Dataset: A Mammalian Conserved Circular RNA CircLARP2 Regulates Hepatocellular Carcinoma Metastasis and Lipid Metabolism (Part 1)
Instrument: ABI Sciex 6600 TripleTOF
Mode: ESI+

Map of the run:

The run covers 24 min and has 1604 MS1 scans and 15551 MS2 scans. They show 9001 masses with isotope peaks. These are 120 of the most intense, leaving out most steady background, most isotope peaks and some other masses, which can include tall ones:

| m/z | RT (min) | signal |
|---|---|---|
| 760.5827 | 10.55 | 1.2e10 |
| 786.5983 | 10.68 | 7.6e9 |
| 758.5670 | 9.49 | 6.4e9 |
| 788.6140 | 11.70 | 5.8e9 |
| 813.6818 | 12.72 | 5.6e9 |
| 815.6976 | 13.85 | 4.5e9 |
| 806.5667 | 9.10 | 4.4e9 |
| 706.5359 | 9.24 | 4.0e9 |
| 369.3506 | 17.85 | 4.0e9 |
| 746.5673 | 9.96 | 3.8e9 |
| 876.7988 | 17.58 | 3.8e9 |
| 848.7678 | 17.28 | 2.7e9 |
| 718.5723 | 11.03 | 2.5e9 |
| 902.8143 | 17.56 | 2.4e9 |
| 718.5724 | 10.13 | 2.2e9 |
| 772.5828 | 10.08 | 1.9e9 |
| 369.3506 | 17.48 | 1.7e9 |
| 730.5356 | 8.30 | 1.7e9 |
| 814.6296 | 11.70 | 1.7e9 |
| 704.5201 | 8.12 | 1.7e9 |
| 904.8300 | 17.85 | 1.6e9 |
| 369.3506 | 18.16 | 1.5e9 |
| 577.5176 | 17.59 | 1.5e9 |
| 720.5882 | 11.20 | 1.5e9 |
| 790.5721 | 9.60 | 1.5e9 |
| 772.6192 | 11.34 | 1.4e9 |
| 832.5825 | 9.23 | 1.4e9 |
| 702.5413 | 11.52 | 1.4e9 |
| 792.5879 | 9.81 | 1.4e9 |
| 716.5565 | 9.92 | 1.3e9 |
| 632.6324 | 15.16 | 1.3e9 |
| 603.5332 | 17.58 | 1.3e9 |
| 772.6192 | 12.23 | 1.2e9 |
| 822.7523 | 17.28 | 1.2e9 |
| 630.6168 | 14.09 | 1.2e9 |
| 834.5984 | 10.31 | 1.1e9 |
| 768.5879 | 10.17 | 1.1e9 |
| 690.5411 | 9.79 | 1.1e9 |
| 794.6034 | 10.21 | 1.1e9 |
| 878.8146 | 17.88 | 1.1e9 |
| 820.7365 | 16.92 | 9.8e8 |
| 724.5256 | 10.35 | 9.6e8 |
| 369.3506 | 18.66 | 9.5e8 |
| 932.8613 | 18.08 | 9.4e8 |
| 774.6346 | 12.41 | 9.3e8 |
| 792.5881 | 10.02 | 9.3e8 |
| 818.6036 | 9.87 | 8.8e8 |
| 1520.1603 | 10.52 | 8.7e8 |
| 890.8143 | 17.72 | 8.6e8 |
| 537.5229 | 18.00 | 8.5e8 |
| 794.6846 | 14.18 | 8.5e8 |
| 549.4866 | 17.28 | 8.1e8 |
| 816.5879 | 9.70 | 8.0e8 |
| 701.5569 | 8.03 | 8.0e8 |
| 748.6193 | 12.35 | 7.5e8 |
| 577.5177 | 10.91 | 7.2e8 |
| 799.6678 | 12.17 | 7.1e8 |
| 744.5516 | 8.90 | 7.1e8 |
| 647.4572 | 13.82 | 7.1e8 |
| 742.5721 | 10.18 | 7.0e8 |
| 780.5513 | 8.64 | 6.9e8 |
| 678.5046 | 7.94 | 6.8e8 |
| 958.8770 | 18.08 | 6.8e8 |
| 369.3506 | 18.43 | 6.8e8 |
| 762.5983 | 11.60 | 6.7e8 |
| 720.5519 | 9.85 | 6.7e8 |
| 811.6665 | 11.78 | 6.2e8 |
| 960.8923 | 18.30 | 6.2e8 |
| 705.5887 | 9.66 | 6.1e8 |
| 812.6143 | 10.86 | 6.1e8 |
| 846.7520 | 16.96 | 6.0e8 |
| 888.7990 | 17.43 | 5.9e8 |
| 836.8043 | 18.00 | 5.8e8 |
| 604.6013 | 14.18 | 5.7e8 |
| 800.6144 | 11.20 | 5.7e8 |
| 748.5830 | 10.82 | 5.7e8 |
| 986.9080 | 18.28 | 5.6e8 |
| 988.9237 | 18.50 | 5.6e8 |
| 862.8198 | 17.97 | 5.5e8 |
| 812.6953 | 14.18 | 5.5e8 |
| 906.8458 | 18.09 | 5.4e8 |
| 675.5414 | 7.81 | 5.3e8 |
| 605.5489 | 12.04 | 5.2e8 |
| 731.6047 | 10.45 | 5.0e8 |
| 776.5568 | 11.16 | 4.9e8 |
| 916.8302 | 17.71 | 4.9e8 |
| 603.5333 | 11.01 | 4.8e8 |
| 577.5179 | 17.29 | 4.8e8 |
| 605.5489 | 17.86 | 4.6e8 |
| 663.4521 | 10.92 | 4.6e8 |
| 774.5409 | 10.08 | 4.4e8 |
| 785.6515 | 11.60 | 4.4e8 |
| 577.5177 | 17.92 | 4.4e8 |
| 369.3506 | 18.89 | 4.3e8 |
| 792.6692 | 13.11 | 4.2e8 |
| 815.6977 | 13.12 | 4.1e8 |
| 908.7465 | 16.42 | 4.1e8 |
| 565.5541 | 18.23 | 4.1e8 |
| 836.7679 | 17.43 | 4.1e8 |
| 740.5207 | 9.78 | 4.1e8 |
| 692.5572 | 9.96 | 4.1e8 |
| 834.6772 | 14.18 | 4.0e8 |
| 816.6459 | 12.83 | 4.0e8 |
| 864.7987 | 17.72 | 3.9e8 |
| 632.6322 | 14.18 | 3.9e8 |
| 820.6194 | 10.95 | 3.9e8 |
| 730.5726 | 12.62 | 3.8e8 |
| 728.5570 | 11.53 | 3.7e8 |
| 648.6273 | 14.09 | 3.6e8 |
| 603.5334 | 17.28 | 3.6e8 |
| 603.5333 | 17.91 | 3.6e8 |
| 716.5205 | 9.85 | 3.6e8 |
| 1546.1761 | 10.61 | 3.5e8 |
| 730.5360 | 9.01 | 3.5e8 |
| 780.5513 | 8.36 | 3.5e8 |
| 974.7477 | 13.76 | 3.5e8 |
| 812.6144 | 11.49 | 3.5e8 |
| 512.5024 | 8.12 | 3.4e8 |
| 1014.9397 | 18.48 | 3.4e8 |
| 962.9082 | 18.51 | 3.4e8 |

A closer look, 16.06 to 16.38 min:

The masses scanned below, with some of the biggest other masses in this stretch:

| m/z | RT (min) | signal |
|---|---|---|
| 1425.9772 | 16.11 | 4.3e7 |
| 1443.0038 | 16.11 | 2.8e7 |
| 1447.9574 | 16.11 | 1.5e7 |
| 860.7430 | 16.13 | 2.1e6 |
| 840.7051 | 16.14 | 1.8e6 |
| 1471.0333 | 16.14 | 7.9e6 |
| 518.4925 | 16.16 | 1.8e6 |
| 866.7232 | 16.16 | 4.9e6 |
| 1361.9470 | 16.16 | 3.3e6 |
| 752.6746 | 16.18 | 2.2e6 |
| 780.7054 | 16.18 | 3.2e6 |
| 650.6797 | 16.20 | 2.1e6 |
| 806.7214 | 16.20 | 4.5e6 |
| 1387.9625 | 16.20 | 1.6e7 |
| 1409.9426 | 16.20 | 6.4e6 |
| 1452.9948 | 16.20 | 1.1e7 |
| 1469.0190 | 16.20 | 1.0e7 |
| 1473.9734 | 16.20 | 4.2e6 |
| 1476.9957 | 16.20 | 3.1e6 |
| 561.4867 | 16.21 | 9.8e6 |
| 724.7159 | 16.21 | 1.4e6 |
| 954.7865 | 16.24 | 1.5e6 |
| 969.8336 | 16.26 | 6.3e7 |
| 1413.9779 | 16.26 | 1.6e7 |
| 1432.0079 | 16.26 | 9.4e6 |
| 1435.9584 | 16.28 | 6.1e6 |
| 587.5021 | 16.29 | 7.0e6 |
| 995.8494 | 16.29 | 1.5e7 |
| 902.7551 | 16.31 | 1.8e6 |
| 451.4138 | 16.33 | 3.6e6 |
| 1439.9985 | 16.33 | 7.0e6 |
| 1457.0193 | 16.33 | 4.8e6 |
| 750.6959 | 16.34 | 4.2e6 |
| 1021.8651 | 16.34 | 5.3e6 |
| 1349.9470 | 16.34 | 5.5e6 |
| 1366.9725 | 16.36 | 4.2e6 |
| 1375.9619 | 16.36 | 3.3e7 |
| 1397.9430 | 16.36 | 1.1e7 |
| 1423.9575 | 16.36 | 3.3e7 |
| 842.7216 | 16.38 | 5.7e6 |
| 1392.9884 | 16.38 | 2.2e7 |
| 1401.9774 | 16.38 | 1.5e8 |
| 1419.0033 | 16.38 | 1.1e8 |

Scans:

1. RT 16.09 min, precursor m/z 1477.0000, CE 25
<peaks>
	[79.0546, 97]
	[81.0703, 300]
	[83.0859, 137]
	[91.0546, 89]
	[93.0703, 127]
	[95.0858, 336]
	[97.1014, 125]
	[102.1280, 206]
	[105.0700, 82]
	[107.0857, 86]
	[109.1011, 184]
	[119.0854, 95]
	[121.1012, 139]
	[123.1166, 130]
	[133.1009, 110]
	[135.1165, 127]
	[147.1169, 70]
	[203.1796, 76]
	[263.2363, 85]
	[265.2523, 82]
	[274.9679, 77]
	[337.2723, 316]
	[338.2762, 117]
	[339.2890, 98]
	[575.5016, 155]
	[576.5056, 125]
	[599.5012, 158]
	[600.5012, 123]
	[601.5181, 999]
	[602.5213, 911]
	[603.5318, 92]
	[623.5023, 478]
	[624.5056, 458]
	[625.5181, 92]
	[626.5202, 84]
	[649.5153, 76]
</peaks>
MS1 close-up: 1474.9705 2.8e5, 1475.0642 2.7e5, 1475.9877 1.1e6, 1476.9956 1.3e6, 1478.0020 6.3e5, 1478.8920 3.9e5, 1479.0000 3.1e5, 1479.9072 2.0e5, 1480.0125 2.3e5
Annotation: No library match. Formula: undetermined. Low-mass fragments fit 147.1169 C11H15+, 135.1165 C10H15+, 133.1009 C10H13+, 123.1166 C9H15+, 121.1012 C9H13+, 119.0854 C9H11+, 109.1011 C8H13+, 107.0857 C8H11+, 105.0700 C8H9+, 102.1280 C6H16N+, 97.1014 C7H13+, 95.0858 C7H11+, 93.0703 C7H9+, 91.0546 C7H7+, 83.0859 C6H11+, 81.0703 C6H9+, 79.0546 C6H7+.

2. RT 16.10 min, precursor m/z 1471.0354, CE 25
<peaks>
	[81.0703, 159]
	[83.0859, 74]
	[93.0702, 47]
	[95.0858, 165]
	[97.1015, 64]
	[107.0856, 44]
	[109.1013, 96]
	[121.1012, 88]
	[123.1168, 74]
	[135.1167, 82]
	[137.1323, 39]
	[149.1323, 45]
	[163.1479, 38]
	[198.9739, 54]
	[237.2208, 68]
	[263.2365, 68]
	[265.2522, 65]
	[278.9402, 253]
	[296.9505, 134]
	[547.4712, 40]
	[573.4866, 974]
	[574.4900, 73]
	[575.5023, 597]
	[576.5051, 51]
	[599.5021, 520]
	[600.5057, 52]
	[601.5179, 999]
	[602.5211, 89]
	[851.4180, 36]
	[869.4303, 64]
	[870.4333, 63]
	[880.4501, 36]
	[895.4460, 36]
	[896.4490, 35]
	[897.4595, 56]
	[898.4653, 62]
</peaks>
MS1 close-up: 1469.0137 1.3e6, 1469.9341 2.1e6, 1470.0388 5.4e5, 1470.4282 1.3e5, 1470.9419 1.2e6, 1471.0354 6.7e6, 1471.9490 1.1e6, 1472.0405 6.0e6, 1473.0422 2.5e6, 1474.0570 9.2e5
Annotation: Ion formula probably C81H150NO17P2+. Much of the strong signal is not assigned to this ion.

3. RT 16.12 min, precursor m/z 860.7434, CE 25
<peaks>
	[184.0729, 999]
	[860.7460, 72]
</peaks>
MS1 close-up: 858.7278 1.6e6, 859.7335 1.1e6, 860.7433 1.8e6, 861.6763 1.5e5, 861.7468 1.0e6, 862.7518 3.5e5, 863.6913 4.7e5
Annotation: Ion C50H103NO7P+, likely [M+H]+ of C50H102NO7P; structure open. (p = 0.73).
Fragment ions: 860.7460 C50H103NO7P+ (precursor) | 184.0729 C5H15NO4P+

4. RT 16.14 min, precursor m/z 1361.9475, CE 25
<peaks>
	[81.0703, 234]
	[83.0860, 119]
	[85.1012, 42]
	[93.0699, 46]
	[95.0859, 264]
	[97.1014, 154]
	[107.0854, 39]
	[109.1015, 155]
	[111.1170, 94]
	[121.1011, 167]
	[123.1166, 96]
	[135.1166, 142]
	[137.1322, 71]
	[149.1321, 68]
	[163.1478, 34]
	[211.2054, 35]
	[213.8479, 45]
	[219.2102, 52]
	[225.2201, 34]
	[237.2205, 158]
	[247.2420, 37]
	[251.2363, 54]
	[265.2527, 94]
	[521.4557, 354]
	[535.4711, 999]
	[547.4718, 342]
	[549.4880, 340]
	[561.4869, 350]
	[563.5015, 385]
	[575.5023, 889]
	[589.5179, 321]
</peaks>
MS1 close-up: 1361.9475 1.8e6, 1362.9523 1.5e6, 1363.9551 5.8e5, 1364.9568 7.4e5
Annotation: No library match. Formula: undetermined. Low-mass fragments fit 149.1321 C11H17+, 137.1322 C10H17+, 135.1166 C10H15+, 123.1166 C9H15+, 121.1011 C9H13+, 111.1170 C8H15+, 109.1015 C8H13+, 97.1014 C7H13+, 95.0859 C7H11+, 83.0860 C6H11+, 81.0703 C6H9+.

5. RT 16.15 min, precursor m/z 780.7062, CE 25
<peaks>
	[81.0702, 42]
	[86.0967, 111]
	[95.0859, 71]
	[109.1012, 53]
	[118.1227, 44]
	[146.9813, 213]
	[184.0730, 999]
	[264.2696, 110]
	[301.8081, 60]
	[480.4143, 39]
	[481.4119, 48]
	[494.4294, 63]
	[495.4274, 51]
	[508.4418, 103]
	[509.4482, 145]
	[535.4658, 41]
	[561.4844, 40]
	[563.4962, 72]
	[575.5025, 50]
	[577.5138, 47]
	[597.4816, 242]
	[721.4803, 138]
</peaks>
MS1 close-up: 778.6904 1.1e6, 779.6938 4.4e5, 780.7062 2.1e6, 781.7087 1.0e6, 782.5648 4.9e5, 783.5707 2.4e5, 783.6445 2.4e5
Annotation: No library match. Formula: undetermined. Low-mass fragments fit 109.1012 C8H13+, 95.0859 C7H11+, 86.0967 C5H12N+.

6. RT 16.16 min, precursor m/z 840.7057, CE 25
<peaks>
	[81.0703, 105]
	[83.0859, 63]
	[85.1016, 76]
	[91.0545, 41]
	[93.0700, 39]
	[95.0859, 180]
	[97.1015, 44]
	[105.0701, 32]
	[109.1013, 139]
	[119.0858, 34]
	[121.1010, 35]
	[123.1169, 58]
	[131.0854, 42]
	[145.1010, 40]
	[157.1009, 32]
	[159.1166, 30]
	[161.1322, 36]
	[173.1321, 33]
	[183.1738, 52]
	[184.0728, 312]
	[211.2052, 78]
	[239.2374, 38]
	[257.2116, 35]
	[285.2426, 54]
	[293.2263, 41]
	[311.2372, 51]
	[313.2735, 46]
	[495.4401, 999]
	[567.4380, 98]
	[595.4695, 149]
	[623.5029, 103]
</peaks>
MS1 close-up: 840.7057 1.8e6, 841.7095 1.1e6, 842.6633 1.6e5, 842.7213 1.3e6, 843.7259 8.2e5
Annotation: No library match. Formula: undetermined. Low-mass fragments fit 123.1169 C9H15+, 109.1013 C8H13+, 95.0859 C7H11+, 85.1016 C6H13+, 83.0859 C6H11+, 81.0703 C6H9+.

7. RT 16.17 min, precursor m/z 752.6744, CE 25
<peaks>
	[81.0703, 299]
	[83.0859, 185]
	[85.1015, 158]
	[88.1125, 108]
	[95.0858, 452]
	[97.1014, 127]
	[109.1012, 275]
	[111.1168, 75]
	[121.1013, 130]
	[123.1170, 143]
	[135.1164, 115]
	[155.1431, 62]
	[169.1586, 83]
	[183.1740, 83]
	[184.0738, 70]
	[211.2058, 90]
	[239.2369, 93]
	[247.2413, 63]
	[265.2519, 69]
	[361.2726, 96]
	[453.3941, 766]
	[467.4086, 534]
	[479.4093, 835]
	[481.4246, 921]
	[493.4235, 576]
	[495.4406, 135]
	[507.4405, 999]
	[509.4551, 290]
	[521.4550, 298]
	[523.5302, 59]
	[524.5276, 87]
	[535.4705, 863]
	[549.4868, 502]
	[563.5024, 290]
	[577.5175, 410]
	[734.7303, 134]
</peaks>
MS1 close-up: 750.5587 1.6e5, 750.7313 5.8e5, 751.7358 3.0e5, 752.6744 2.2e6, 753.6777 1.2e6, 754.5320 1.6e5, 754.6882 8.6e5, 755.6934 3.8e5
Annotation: Ion formula C46H90NO6+; adduct and structure open. (p = 1.00). Class: Glycerolipids.
Fragment ions: 563.5024 C36H67O4+ | 549.4868 C35H65O4+ | 509.4551 C32H61O4+ | 507.4405 C32H59O4+ | 495.4406 C31H59O4+ | 481.4246 C30H57O4+ | 479.4093 C30H55O4+ | 467.4086 C29H55O4+ | 453.3941 C28H53O4+ | 265.2519 C18H33O+ | 247.2413 C18H31+ | 239.2369 C16H31O+ | 211.2058 C14H27O+ | 183.1740 C12H23O+ | 169.1586 C11H21O+ | 155.1431 C10H19O+ | 135.1164 C10H15+ | 123.1170 C9H15+ | 121.1013 C9H13+ | 111.1168 C8H15+ | 109.1012 C8H13+ | 97.1014 C7H13+ | 95.0858 C7H11+ | 85.1015 C6H13+ | 83.0859 C6H11+ | 81.0703 C6H9+

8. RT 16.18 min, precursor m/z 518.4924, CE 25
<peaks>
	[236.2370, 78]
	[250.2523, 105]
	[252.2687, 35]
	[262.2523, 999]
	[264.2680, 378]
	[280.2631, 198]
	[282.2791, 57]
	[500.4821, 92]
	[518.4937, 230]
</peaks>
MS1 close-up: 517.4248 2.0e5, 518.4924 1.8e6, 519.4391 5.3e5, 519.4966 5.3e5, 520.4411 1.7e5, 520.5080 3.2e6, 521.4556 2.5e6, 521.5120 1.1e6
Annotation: Lipid: Cer 34:2;O2 (C34H65NO3, [M+H-H2O]+). Only the total of carbons and double bonds is known.
Fragment ions: 518.4937 C34H64NO2+ (precursor) | 500.4821 C34H62NO+ loss of H2O | 282.2791 C18H36NO+ | 280.2631 C18H34NO+ | 264.2680 C18H34N+ | 262.2523 C18H32N+ | 250.2523 C17H32N+ | 236.2370 C16H30N+

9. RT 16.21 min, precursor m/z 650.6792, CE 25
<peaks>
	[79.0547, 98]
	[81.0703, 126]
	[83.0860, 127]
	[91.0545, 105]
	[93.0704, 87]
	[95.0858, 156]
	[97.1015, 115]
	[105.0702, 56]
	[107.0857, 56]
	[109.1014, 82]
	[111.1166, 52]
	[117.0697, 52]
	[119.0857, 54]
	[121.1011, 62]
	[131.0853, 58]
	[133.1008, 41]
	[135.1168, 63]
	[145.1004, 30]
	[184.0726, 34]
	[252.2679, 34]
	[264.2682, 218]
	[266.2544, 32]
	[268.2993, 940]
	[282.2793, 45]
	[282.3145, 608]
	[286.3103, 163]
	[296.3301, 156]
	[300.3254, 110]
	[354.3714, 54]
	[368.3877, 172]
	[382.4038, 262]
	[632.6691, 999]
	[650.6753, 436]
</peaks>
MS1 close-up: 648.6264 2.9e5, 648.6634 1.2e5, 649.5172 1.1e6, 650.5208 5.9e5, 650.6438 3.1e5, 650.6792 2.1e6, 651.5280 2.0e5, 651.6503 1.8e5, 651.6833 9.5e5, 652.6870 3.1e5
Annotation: Ion C43H88NO2+, likely [M+H]+ of C43H87NO2; structure open. (p = 0.96).
Candidates for C43H87NO2 [M+H]+, with the chance of each: CCCCCCCCCCCCCCCCCCCCCCCCC(=O)NC(C)C(O)CCCCCCCCCCCCCCC (in silico) (0.11) | CCCCCCCCCCCCCCCCCCCCCCCCC(=O)NCCC(O)CCCCCCCCCCCCCCC (in silico) (0.03) | something else (0.86)
Fragment ions: 650.6753 C43H88NO2+ (precursor) | 632.6691 C43H86NO+ loss of H2O | 382.4038 C25H52NO+ | 300.3254 C19H42NO+ | 286.3103 C18H40NO+ | 282.2793 C18H36NO+ | 268.2993 C18H38N+ | 264.2682 C18H34N+ | 135.1168 C10H15+ | 133.1008 C10H13+ | 121.1011 C9H13+ | 119.0857 C9H11+ | 111.1166 C8H15+ | 109.1014 C8H13+ | 107.0857 C8H11+ | 105.0702 C8H9+ | 97.1015 C7H13+ | 95.0858 C7H11+ | 93.0704 C7H9+ | 91.0545 C7H7+ | 83.0860 C6H11+ | 81.0703 C6H9+ | 79.0547 C6H7+

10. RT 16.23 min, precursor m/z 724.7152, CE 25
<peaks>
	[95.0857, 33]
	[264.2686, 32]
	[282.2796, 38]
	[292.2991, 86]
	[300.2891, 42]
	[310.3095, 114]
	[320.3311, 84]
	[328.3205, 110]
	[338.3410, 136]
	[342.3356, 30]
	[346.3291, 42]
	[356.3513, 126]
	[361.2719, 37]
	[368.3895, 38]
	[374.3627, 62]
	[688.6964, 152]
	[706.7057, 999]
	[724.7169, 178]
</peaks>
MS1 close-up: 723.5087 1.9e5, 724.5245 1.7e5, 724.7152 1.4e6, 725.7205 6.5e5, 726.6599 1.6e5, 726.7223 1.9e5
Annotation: Ion C46H94NO4+, likely [M+H]+ of C46H93NO4; structure open. (p = 0.93). Class: Sphingolipids.
Fragment ions: 724.7169 C46H94NO4+ (precursor) | 706.7057 C46H92NO3+ loss of H2O | 688.6964 C46H90NO2+ loss of 2 H2O | 374.3627 C22H48NO3+ | 338.3410 C22H44NO+ | 328.3205 C20H42NO2+ | 320.3311 C22H42N+ | 300.2891 C18H38NO2+

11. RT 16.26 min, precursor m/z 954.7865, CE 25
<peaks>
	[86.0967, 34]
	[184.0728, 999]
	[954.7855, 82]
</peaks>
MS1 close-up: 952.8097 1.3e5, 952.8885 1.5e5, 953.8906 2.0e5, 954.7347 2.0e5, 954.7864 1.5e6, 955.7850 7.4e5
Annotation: Lipid PC 48:2 (C56H108NO8P, [M+H]+); chains and positions are not fixed. (p = 1.00).
Fragment ions: 954.7855 C56H109NO8P+ (precursor) | 184.0728 C5H15NO4P+

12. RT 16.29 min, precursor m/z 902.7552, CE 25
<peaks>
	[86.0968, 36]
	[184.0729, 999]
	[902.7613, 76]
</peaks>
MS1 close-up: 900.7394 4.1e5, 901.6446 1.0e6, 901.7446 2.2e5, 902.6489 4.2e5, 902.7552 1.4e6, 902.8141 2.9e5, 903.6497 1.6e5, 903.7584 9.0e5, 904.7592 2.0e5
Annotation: phosphatidylcholine; PC 44:0; C52H104NO8P; [M+H]+.
Fragment ions: 902.7613 C52H105NO8P+ (precursor) | 184.0729 C5H15NO4P+

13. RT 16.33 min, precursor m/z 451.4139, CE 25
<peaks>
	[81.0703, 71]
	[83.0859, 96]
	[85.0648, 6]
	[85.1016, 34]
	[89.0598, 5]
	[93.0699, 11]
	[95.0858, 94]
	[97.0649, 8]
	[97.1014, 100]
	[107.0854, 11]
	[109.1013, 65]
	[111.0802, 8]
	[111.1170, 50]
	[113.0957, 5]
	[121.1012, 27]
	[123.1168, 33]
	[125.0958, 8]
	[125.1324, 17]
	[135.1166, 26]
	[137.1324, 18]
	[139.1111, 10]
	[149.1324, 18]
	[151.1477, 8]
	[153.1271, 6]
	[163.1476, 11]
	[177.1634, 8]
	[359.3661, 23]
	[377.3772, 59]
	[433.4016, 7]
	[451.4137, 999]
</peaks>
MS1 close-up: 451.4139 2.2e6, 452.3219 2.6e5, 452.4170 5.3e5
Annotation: Ion formula C29H55O3+; adduct and structure open. (p = 0.99). Class: Glycerolipids.
Fragment ions: 451.4137 C29H55O3+ (precursor) | 377.3772 C26H49O+ loss of C3H6O2 | 177.1634 C13H21+ | 163.1476 C12H19+ | 153.1271 C10H17O+ | 151.1477 C11H19+ | 149.1324 C11H17+ | 139.1111 C9H15O+ | 137.1324 C10H17+ | 135.1166 C10H15+ | 125.1324 C9H17+ | 125.0958 C8H13O+ | 123.1168 C9H15+ | 121.1012 C9H13+ | 113.0957 C7H13O+ | 111.1170 C8H15+ | 111.0802 C7H11O+ | 109.1013 C8H13+ | 107.0854 C8H11+ | 97.1014 C7H13+ | 97.0649 C6H9O+ | 95.0858 C7H11+ | 93.0699 C7H9+ | 85.1016 C6H13+ | 85.0648 C5H9O+ | 83.0859 C6H11+ | 81.0703 C6H9+

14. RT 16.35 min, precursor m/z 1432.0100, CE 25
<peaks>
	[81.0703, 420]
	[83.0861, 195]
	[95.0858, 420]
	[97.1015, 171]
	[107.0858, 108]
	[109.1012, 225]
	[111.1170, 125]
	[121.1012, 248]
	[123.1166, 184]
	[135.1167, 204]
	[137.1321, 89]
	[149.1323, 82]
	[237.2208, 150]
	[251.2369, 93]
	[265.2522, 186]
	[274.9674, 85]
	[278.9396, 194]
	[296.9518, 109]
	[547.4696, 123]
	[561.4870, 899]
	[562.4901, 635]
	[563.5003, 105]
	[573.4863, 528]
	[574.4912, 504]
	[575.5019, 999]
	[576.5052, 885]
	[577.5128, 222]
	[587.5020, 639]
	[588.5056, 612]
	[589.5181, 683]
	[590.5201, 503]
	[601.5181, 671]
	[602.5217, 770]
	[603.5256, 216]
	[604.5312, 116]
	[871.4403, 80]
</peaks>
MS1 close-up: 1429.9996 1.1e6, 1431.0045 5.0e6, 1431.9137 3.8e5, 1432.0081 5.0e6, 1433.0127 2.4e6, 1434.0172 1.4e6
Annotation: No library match. Formula: undetermined. Low-mass fragments fit 149.1323 C11H17+, 137.1321 C10H17+, 135.1167 C10H15+, 123.1166 C9H15+, 121.1012 C9H13+, 111.1170 C8H15+, 109.1012 C8H13+, 107.0858 C8H11+, 97.1015 C7H13+, 95.0858 C7H11+, 83.0861 C6H11+, 81.0703 C6H9+.

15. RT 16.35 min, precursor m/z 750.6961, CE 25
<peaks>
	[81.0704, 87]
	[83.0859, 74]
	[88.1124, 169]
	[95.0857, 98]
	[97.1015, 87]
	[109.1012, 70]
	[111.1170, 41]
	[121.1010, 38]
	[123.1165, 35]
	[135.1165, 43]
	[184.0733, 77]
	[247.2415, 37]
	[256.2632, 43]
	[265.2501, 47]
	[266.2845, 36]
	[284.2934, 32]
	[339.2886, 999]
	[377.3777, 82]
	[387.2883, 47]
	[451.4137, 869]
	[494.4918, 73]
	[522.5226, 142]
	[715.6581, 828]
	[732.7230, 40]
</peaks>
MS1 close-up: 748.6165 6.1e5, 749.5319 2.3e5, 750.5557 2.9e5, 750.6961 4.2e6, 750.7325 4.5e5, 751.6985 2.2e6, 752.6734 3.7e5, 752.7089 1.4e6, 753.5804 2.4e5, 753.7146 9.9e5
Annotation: Ion formula C47H92NO5+; adduct and structure open. (p = 1.00). Class: Glycerolipids.
Fragment ions: 715.6581 C47H87O4+ loss of H2O + NH3 | 451.4137 C29H55O3+ | 377.3777 C26H49O+ | 339.2886 C21H39O3+ | 256.2632 C16H34NO+ | 135.1165 C10H15+ | 111.1170 C8H15+ | 109.1012 C8H13+ | 97.1015 C7H13+ | 95.0857 C7H11+ | 83.0859 C6H11+ | 81.0704 C6H9+

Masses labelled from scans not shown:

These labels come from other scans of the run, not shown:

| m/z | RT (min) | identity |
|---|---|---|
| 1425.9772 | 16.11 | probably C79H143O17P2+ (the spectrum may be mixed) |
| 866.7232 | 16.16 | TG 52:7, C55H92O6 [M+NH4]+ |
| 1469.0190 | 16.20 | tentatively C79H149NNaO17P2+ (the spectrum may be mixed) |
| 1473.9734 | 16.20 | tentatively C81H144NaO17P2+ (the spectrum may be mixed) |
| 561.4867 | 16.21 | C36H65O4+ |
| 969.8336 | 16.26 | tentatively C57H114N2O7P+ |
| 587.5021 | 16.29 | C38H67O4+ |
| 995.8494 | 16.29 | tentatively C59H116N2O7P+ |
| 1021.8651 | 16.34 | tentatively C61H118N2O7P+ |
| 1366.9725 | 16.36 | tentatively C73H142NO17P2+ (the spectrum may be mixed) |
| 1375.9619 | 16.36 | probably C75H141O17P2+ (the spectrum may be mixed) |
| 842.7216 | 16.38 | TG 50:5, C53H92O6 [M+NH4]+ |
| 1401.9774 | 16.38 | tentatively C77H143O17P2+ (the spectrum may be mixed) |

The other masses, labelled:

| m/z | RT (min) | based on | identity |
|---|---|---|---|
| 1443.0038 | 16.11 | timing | probably [M+NH4]+ of the molecule that gives 1425.9772 (C79H142O17P2) |
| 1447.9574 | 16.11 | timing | probably [M+Na]+ of the molecule that gives 1425.9772 (C79H142O17P2) |
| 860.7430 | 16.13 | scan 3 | probably C50H102NO7P [M+H]+ |
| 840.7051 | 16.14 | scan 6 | unknown |
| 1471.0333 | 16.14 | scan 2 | tentatively C81H150NO17P2+ (the spectrum may be mixed) |
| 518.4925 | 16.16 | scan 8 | Cer 34:2;O2, C34H65NO3 [M+H-H2O]+ |
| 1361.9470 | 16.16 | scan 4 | unknown |
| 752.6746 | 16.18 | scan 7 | C46H90NO6+ |
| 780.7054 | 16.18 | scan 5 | unknown |
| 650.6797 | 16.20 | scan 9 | probably C43H87NO2 [M+H]+ |
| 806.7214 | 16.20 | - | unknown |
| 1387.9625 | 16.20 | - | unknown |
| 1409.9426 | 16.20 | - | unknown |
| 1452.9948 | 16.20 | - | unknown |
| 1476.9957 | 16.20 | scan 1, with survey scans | probably an isotope peak of 1475.9899 |
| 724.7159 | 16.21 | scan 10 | probably C46H93NO4 [M+H]+ |
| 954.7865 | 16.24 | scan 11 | PC 48:2, C56H108NO8P [M+H]+ |
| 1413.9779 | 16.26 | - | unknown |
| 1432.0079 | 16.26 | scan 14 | unknown |
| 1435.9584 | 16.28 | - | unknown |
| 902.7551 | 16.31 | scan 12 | PC 44:0, C52H104NO8P [M+H]+ |
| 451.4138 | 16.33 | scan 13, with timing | C29H55O3+, probably an in-source fragment of the molecule that gives 750.6959 (C47H92NO5+) |
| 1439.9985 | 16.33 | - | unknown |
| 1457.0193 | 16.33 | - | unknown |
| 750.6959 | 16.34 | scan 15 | C47H92NO5+ |
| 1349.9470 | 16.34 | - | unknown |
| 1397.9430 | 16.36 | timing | probably [M+Na]+ of the molecule that gives 1375.9619 (C75H140O17P2) |
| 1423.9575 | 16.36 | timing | probably [M+Na]+ of the molecule that gives 1401.9774 (tentatively C77H142O17P2) |
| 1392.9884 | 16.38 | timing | probably [M+NH4]+ of the molecule that gives 1375.9619 (C75H140O17P2) |
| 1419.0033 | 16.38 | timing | probably [M+NH4]+ of the molecule that gives 1401.9774 (tentatively C77H142O17P2) |

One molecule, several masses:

- At 16.11 min, 3 masses probably come from one molecule, C79H142O17P2: 1425.9772 [M+H]+, 1447.9574 [M+Na]+ and 1443.0038 [M+NH4]+.
- At 16.36 min, 3 masses probably come from one molecule, C75H140O17P2: 1375.9619 [M+H]+, 1397.9430 [M+Na]+ and 1392.9884 [M+NH4]+.
- At 16.38 min, 3 masses probably come from one molecule, C77H142O17P2: 1401.9774 [M+H]+, 1423.9575 [M+Na]+ and 1419.0033 [M+NH4]+.